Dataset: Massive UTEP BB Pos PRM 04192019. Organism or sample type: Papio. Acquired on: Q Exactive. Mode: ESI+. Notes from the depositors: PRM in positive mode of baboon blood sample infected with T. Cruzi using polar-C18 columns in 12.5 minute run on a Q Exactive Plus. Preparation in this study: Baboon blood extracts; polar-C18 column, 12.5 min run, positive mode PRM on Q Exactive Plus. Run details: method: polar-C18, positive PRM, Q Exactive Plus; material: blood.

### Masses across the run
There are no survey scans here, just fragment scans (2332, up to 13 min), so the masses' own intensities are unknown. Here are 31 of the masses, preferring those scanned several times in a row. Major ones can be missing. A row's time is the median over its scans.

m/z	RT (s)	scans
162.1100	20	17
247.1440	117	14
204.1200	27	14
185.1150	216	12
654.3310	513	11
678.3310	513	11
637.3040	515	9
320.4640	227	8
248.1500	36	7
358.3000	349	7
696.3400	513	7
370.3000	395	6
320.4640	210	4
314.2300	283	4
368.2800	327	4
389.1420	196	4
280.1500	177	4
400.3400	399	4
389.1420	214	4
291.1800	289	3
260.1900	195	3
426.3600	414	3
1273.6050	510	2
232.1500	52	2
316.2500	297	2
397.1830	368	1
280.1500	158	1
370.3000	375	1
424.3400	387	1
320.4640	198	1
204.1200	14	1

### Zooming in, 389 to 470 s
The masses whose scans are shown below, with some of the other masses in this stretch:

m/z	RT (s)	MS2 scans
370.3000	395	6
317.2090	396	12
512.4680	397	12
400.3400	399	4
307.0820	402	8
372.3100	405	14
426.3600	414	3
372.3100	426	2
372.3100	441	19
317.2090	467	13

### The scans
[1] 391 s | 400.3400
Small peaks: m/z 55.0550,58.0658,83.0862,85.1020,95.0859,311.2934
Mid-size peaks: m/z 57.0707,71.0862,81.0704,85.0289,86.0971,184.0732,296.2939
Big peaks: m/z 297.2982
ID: The ion is C23H46NO4+. A better scan would help confirm this.

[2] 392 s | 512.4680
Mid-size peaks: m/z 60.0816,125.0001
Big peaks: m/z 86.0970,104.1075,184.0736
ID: Tentative formulas, best first: C31H62NO4+, score 0.74. Assuming C31H62NO4+: fragments: 104.1075 C5H14NO+, 86.0970 C5H12N+, 60.0816 C3H10N+.

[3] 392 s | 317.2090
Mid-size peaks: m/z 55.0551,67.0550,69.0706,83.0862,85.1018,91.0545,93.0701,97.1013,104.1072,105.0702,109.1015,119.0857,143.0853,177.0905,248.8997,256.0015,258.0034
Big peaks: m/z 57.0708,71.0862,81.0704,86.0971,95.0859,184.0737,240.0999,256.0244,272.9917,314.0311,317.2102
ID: Fragments with one fitting formula: 119.0857 C9H11+, 109.1015 C8H13+, 105.0702 C8H9+, 104.1072 C5H14NO+, 97.1013 C7H13+, 95.0859 C7H11+, 93.0701 C7H9+, 91.0545 C7H7+, 86.0971 C5H12N+, 85.1018 C6H13+, 83.0862 C6H11+, 81.0704 C6H9+, 71.0862 C5H11+, 69.0706 C5H9+, 67.0550 C5H7+, 57.0708 C4H9+, 55.0551 C4H7+.

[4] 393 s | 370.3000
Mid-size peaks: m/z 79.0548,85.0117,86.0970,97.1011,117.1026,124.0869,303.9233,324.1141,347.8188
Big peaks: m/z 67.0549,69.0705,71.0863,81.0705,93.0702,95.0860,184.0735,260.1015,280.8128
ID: Fragments with one fitting formula: 117.1026 C5H13N2O+, 97.1011 C7H13+, 95.0860 C7H11+, 93.0702 C7H9+, 86.0970 C5H12N+, 81.0705 C6H9+, 79.0548 C6H7+, 71.0863 C5H11+, 69.0705 C5H9+, 67.0549 C5H7+.

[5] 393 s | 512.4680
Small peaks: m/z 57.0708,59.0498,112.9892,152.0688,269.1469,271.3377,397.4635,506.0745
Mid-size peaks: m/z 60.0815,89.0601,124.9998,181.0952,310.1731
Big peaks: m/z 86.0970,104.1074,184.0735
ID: Fragments with one fitting formula: 104.1074 C5H14NO+, 89.0601 C4H9O2+, 86.0970 C5H12N+, 60.0815 C3H10N+.

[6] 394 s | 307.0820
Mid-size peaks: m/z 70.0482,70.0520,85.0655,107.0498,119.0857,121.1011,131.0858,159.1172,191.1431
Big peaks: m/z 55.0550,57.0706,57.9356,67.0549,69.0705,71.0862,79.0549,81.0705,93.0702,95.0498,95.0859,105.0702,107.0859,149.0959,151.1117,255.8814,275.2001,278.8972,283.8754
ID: Fragments with one fitting formula: 159.1172 C12H15+, 131.0858 C10H11+, 119.0857 C9H11+, 107.0859 C8H11+, 105.0702 C8H9+, 95.0859 C7H11+, 93.0702 C7H9+, 81.0705 C6H9+, 79.0549 C6H7+, 71.0862 C5H11+, 69.0705 C5H9+, 67.0549 C5H7+, 57.0706 C4H9+, 55.0550 C4H7+.

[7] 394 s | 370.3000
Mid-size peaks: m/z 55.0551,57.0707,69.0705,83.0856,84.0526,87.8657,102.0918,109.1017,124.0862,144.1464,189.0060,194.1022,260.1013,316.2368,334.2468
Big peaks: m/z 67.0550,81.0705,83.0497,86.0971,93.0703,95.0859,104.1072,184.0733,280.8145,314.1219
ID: Fragments with one fitting formula: 109.1017 C8H13+, 104.1072 C5H14NO+, 95.0859 C7H11+, 93.0703 C7H9+, 86.0971 C5H12N+, 83.0856 C6H11+, 81.0705 C6H9+, 69.0705 C5H9+, 67.0550 C5H7+, 57.0707 C4H9+, 55.0551 C4H7+.

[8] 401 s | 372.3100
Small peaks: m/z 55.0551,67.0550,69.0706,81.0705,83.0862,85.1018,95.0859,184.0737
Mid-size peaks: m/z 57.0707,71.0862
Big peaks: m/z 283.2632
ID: The ion is C21H42NO4+. Confidence 0.98.
Fragment ions:
- 283.2632 C18H35O2+
- 95.0859 C7H11+
- 83.0862 C6H11+
- 81.0705 C6H9+
- 71.0862 C5H11+
- 69.0706 C5H9+
- 57.0707 C4H9+

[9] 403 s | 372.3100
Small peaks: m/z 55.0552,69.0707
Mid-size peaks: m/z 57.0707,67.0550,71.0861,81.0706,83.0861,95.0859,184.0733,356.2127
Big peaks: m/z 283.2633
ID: The ion is C21H42NO4+. Confidence 0.98.
Fragment ions:
- 283.2633 C18H35O2+
- 95.0859 C7H11+
- 83.0861 C6H11+
- 81.0706 C6H9+
- 71.0861 C5H11+
- 67.0550 C5H7+
- 57.0707 C4H9+

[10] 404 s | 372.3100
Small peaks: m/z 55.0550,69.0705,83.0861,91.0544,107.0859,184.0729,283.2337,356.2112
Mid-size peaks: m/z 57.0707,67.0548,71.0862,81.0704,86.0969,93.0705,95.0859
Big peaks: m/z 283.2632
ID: The ion is C21H42NO4+. Confidence 0.98.
Fragment ions:
- 283.2632 C18H35O2+
- 95.0859 C7H11+
- 93.0705 C7H9+
- 91.0544 C7H7+
- 86.0969 C5H12N+
- 81.0704 C6H9+
- 71.0862 C5H11+
- 67.0548 C5H7+
- 57.0707 C4H9+

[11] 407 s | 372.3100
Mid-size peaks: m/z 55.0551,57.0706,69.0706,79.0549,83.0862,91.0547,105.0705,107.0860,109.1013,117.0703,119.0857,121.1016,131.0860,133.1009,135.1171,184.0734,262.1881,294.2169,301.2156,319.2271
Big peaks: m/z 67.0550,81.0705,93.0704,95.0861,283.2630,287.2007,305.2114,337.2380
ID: The ion is C21H42NO4+. Confidence 0.90.
Fragment ions:
- 283.2630 C18H35O2+
- 135.1171 C10H15+
- 133.1009 C10H13+
- 131.0860 C10H11+
- 121.1016 C9H13+
- 119.0857 C9H11+
- 117.0703 C9H9+
- 109.1013 C8H13+
- 107.0860 C8H11+
- 105.0705 C8H9+
- 95.0861 C7H11+
- 93.0704 C7H9+
- 91.0547 C7H7+
- 83.0862 C6H11+
- 81.0705 C6H9+
- 79.0549 C6H7+
- 69.0706 C5H9+
- 67.0550 C5H7+
- 57.0706 C4H9+
- 55.0551 C4H7+

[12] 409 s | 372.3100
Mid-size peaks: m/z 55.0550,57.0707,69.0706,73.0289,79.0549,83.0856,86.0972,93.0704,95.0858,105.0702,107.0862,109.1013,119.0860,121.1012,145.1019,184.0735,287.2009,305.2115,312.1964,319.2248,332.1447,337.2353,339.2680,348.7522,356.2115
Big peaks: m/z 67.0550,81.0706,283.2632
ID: The ion is C21H42NO4+. Confidence 0.98.
Fragment ions:
- 283.2632 C18H35O2+
- 145.1019 C11H13+
- 121.1012 C9H13+
- 119.0860 C9H11+
- 109.1013 C8H13+
- 107.0862 C8H11+
- 105.0702 C8H9+
- 95.0858 C7H11+
- 93.0704 C7H9+
- 86.0972 C5H12N+
- 83.0856 C6H11+
- 81.0706 C6H9+
- 79.0549 C6H7+
- 73.0289 C3H5O2+
- 69.0706 C5H9+
- 67.0550 C5H7+
- 57.0707 C4H9+
- 55.0550 C4H7+

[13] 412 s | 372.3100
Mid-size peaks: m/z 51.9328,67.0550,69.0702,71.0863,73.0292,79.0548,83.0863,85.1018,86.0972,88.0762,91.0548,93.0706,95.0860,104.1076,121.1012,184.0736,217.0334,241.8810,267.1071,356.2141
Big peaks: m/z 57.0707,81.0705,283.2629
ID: The ion is C21H42NO4+. Confidence 0.98.
Fragment ions:
- 283.2629 C18H35O2+
- 121.1012 C9H13+
- 104.1076 C5H14NO+
- 95.0860 C7H11+
- 93.0706 C7H9+
- 91.0548 C7H7+
- 88.0762 C4H10NO+
- 86.0972 C5H12N+
- 85.1018 C6H13+
- 83.0863 C6H11+
- 81.0705 C6H9+
- 79.0548 C6H7+
- 73.0292 C3H5O2+
- 71.0863 C5H11+
- 69.0702 C5H9+
- 67.0550 C5H7+
- 57.0707 C4H9+

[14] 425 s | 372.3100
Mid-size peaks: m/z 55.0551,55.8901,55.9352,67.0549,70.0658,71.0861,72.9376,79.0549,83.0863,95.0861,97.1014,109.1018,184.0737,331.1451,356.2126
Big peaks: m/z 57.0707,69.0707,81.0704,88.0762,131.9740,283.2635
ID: The ion is C21H42NO4+. Confidence 0.98.
Fragment ions:
- 283.2635 C18H35O2+
- 109.1018 C8H13+
- 97.1014 C7H13+
- 95.0861 C7H11+
- 88.0762 C4H10NO+
- 83.0863 C6H11+
- 81.0704 C6H9+
- 79.0549 C6H7+
- 71.0861 C5H11+
- 70.0658 C4H8N+
- 69.0707 C5H9+
- 67.0549 C5H7+
- 57.0707 C4H9+
- 55.0551 C4H7+

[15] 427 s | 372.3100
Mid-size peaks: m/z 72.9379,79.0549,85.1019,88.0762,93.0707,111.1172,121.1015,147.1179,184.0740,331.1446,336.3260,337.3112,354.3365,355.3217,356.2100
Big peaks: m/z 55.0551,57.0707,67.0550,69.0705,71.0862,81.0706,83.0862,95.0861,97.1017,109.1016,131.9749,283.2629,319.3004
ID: The ion is C21H42NO4+. Confidence 0.96.
Fragment ions:
- 283.2629 C18H35O2+
- 147.1179 C11H15+
- 121.1015 C9H13+
- 111.1172 C8H15+
- 109.1016 C8H13+
- 97.1017 C7H13+
- 95.0861 C7H11+
- 93.0707 C7H9+
- 88.0762 C4H10NO+
- 85.1019 C6H13+
- 83.0862 C6H11+
- 81.0706 C6H9+
- 79.0549 C6H7+
- 71.0862 C5H11+
- 69.0705 C5H9+
- 67.0550 C5H7+
- 57.0707 C4H9+
- 55.0551 C4H7+

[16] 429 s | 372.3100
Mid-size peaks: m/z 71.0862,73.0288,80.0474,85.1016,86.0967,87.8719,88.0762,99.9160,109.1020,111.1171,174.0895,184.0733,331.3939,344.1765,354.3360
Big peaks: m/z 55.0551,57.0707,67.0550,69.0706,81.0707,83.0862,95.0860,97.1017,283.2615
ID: The ion is C21H42NO4+. Confidence 0.96.
Fragment ions:
- 283.2615 C18H35O2+
- 111.1171 C8H15+
- 109.1020 C8H13+
- 97.1017 C7H13+
- 95.0860 C7H11+
- 88.0762 C4H10NO+
- 86.0967 C5H12N+
- 85.1016 C6H13+
- 83.0862 C6H11+
- 81.0707 C6H9+
- 73.0288 C3H5O2+
- 71.0862 C5H11+
- 69.0706 C5H9+
- 67.0550 C5H7+
- 57.0707 C4H9+
- 55.0551 C4H7+

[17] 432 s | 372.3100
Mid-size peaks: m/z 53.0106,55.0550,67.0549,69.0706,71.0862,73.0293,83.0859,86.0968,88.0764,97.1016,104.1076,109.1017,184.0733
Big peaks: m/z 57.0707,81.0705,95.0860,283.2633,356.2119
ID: The ion is C21H42NO4+. Confidence 0.98.
Fragment ions:
- 283.2633 C18H35O2+
- 109.1017 C8H13+
- 104.1076 C5H14NO+
- 97.1016 C7H13+
- 95.0860 C7H11+
- 88.0764 C4H10NO+
- 86.0968 C5H12N+
- 83.0859 C6H11+
- 81.0705 C6H9+
- 73.0293 C3H5O2+
- 71.0862 C5H11+
- 69.0706 C5H9+
- 67.0549 C5H7+
- 57.0707 C4H9+
- 55.0550 C4H7+

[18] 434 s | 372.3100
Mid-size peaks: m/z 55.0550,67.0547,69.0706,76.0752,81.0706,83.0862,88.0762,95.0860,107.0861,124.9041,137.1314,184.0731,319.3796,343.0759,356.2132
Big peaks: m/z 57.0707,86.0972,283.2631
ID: The ion is C21H42NO4+. Confidence 0.98.
Fragment ions:
- 283.2631 C18H35O2+
- 137.1314 C10H17+
- 107.0861 C8H11+
- 95.0860 C7H11+
- 88.0762 C4H10NO+
- 86.0972 C5H12N+
- 83.0862 C6H11+
- 81.0706 C6H9+
- 76.0752 C3H10NO+
- 69.0706 C5H9+
- 67.0547 C5H7+
- 57.0707 C4H9+
- 55.0550 C4H7+

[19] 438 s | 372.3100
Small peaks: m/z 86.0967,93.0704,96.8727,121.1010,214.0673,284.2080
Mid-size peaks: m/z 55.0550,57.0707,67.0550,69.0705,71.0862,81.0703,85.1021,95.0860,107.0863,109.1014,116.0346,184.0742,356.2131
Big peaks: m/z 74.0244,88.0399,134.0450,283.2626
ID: The ion is C21H42NO4+. Confidence 0.96. Likely class: Carboxylic acids and derivatives.
Fragment ions:
- 283.2626 C18H35O2+
- 134.0450 C4H8NO4+
- 116.0346 C4H6NO3+
- 109.1014 C8H13+
- 107.0863 C8H11+
- 95.0860 C7H11+
- 93.0704 C7H9+
- 88.0399 C3H6NO2+
- 86.0967 C5H12N+
- 85.1021 C6H13+
- 81.0703 C6H9+
- 74.0244 C2H4NO2+
- 71.0862 C5H11+
- 69.0705 C5H9+
- 67.0550 C5H7+
- 57.0707 C4H9+
- 55.0550 C4H7+

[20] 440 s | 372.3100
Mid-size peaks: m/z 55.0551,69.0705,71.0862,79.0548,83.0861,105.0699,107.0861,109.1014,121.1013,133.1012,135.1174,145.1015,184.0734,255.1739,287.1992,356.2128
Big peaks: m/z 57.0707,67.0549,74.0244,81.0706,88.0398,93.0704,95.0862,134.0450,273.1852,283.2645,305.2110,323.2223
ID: The ion is C21H42NO4+. Confidence 0.96.
Fragment ions:
- 283.2645 C18H35O2+
- 145.1015 C11H13+
- 135.1174 C10H15+
- 134.0450 C4H8NO4+
- 133.1012 C10H13+
- 121.1013 C9H13+
- 109.1014 C8H13+
- 107.0861 C8H11+
- 105.0699 C8H9+
- 95.0862 C7H11+
- 93.0704 C7H9+
- 88.0398 C3H6NO2+
- 83.0861 C6H11+
- 81.0706 C6H9+
- 79.0548 C6H7+
- 74.0244 C2H4NO2+
- 71.0862 C5H11+
- 69.0705 C5H9+
- 67.0549 C5H7+
- 57.0707 C4H9+
- 55.0551 C4H7+

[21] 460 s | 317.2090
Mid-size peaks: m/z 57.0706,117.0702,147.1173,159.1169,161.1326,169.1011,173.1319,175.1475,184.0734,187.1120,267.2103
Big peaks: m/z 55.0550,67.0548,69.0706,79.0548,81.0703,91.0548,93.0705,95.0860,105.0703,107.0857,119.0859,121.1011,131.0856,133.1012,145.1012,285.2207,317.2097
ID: C20H29O3+; most likely C20H28O3 as [M+H]+. No structure assigned. Confidence 0.76.
Fragment ions:
- 317.2097 precursor
- 187.1120 C13H15O+
- 175.1475 C13H19+
- 173.1319 C13H17+
- 169.1011 C13H13+
- 161.1326 C12H17+
- 159.1169 C12H15+
- 147.1173 C11H15+
- 145.1012 C11H13+
- 133.1012 C10H13+
- 131.0856 C10H11+
- 121.1011 C9H13+
- 119.0859 C9H11+
- 117.0702 C9H9+
- 107.0857 C8H11+
- 105.0703 C8H9+
- 95.0860 C7H11+
- 93.0705 C7H9+
- 91.0548 C7H7+
- 81.0703 C6H9+
- 79.0548 C6H7+
- 69.0706 C5H9+
- 67.0548 C5H7+
- 57.0706 C4H9+
- 55.0550 C4H7+

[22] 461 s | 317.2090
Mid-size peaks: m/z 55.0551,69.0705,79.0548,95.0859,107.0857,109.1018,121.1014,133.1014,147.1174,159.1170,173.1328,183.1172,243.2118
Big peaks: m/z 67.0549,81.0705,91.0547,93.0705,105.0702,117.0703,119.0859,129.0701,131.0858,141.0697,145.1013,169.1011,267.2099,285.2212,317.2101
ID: Ion formula probably C20H29O3+. Confidence 0.81.
Fragment ions:
- 317.2101 precursor
- 243.2118 C18H27+
- 183.1172 C14H15+
- 173.1328 C13H17+
- 169.1011 C13H13+
- 159.1170 C12H15+
- 147.1174 C11H15+
- 145.1013 C11H13+
- 141.0697 C11H9+
- 133.1014 C10H13+
- 131.0858 C10H11+
- 129.0701 C10H9+
- 121.1014 C9H13+
- 119.0859 C9H11+
- 117.0703 C9H9+
- 109.1018 C8H13+
- 107.0857 C8H11+
- 105.0702 C8H9+
- 95.0859 C7H11+
- 93.0705 C7H9+
- 91.0547 C7H7+
- 81.0705 C6H9+
- 79.0548 C6H7+
- 69.0705 C5H9+
- 67.0549 C5H7+
- 55.0551 C4H7+

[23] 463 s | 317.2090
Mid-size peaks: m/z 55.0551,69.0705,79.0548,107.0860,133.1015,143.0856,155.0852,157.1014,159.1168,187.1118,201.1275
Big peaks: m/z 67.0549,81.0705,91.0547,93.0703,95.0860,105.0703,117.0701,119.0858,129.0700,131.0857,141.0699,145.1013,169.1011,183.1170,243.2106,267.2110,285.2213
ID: Ion formula probably C20H29O3+. Confidence 0.81.
Fragment ions:
- 243.2106 C18H27+
- 201.1275 C14H17O+
- 187.1118 C13H15O+
- 183.1170 C14H15+
- 169.1011 C13H13+
- 159.1168 C12H15+
- 157.1014 C12H13+
- 155.0852 C12H11+
- 145.1013 C11H13+
- 143.0856 C11H11+
- 141.0699 C11H9+
- 133.1015 C10H13+
- 131.0857 C10H11+
- 129.0700 C10H9+
- 119.0858 C9H11+
- 117.0701 C9H9+
- 107.0860 C8H11+
- 105.0703 C8H9+
- 95.0860 C7H11+
- 93.0703 C7H9+
- 91.0547 C7H7+
- 81.0705 C6H9+
- 79.0548 C6H7+
- 69.0705 C5H9+
- 67.0549 C5H7+
- 55.0551 C4H7+

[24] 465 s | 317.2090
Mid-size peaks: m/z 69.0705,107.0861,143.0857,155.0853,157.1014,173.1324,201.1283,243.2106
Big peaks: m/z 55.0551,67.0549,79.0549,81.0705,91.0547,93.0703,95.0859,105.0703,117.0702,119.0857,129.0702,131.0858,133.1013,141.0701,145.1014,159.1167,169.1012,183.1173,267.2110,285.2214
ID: Ion formula probably C20H29O3+. Confidence 0.81.
Fragment ions:
- 243.2106 C18H27+
- 201.1283 C14H17O+
- 183.1173 C14H15+
- 173.1324 C13H17+
- 169.1012 C13H13+
- 159.1167 C12H15+
- 157.1014 C12H13+
- 155.0853 C12H11+
- 145.1014 C11H13+
- 143.0857 C11H11+
- 141.0701 C11H9+
- 133.1013 C10H13+
- 131.0858 C10H11+
- 129.0702 C10H9+
- 119.0857 C9H11+
- 117.0702 C9H9+
- 107.0861 C8H11+
- 105.0703 C8H9+
- 95.0859 C7H11+
- 93.0703 C7H9+
- 91.0547 C7H7+
- 81.0705 C6H9+
- 79.0549 C6H7+
- 69.0705 C5H9+
- 67.0549 C5H7+
- 55.0551 C4H7+

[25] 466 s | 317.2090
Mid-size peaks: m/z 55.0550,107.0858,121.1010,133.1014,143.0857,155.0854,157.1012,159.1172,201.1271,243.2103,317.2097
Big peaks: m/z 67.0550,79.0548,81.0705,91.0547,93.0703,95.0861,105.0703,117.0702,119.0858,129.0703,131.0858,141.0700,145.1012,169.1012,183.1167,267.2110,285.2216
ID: Ion formula probably C20H29O3+. Confidence 0.81.
Fragment ions:
- 317.2097 precursor
- 243.2103 C18H27+
- 201.1271 C14H17O+
- 183.1167 C14H15+
- 169.1012 C13H13+
- 159.1172 C12H15+
- 157.1012 C12H13+
- 155.0854 C12H11+
- 145.1012 C11H13+
- 143.0857 C11H11+
- 141.0700 C11H9+
- 133.1014 C10H13+
- 131.0858 C10H11+
- 129.0703 C10H9+
- 121.1010 C9H13+
- 119.0858 C9H11+
- 117.0702 C9H9+
- 107.0858 C8H11+
- 105.0703 C8H9+
- 95.0861 C7H11+
- 93.0703 C7H9+
- 91.0547 C7H7+
- 81.0705 C6H9+
- 79.0548 C6H7+
- 67.0550 C5H7+
- 55.0550 C4H7+

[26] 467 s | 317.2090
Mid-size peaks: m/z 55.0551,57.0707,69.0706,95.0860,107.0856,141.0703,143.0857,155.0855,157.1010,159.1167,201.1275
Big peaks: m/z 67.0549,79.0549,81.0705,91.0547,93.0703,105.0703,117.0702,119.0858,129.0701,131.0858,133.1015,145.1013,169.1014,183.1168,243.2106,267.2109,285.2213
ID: Ion formula probably C20H29O3+. Confidence 0.81.
Fragment ions:
- 243.2106 C18H27+
- 201.1275 C14H17O+
- 183.1168 C14H15+
- 169.1014 C13H13+
- 159.1167 C12H15+
- 157.1010 C12H13+
- 155.0855 C12H11+
- 145.1013 C11H13+
- 143.0857 C11H11+
- 141.0703 C11H9+
- 133.1015 C10H13+
- 131.0858 C10H11+
- 129.0701 C10H9+
- 119.0858 C9H11+
- 117.0702 C9H9+
- 107.0856 C8H11+
- 105.0703 C8H9+
- 95.0860 C7H11+
- 93.0703 C7H9+
- 91.0547 C7H7+
- 81.0705 C6H9+
- 79.0549 C6H7+
- 69.0706 C5H9+
- 67.0549 C5H7+
- 57.0707 C4H9+
- 55.0551 C4H7+

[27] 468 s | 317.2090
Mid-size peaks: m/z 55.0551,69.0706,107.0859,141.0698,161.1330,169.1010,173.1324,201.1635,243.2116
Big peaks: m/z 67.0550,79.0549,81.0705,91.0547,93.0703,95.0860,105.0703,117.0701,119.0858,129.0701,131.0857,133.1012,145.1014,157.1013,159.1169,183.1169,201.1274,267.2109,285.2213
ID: Ion formula probably C20H29O3+. Confidence 0.81.
Fragment ions:
- 243.2116 C18H27+
- 201.1635 C15H21+
- 201.1274 C14H17O+
- 183.1169 C14H15+
- 173.1324 C13H17+
- 169.1010 C13H13+
- 161.1330 C12H17+
- 159.1169 C12H15+
- 157.1013 C12H13+
- 145.1014 C11H13+
- 141.0698 C11H9+
- 133.1012 C10H13+
- 131.0857 C10H11+
- 129.0701 C10H9+
- 119.0858 C9H11+
- 117.0701 C9H9+
- 107.0859 C8H11+
- 105.0703 C8H9+
- 95.0860 C7H11+
- 93.0703 C7H9+
- 91.0547 C7H7+
- 81.0705 C6H9+
- 79.0549 C6H7+
- 69.0706 C5H9+
- 67.0550 C5H7+
- 55.0551 C4H7+

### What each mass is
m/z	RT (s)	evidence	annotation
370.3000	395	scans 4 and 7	unlabelled
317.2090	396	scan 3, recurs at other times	unlabelled (perhaps background, or a peak's tail)
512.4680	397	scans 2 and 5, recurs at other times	unlabelled (perhaps background, or a peak's tail)
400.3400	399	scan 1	probably C23H46NO4+
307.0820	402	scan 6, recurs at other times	unlabelled (perhaps background, or a peak's tail)
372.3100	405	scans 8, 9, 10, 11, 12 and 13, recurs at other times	C21H42NO4+ (perhaps background, or a peak's tail)
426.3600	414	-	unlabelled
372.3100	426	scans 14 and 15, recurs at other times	C21H42NO4+ (perhaps background, or a peak's tail)
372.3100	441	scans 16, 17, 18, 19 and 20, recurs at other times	C21H42NO4+ (perhaps background, or a peak's tail)
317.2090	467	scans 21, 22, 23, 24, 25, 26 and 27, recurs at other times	probably C20H28O3 [M+H]+ (perhaps background, or a peak's tail)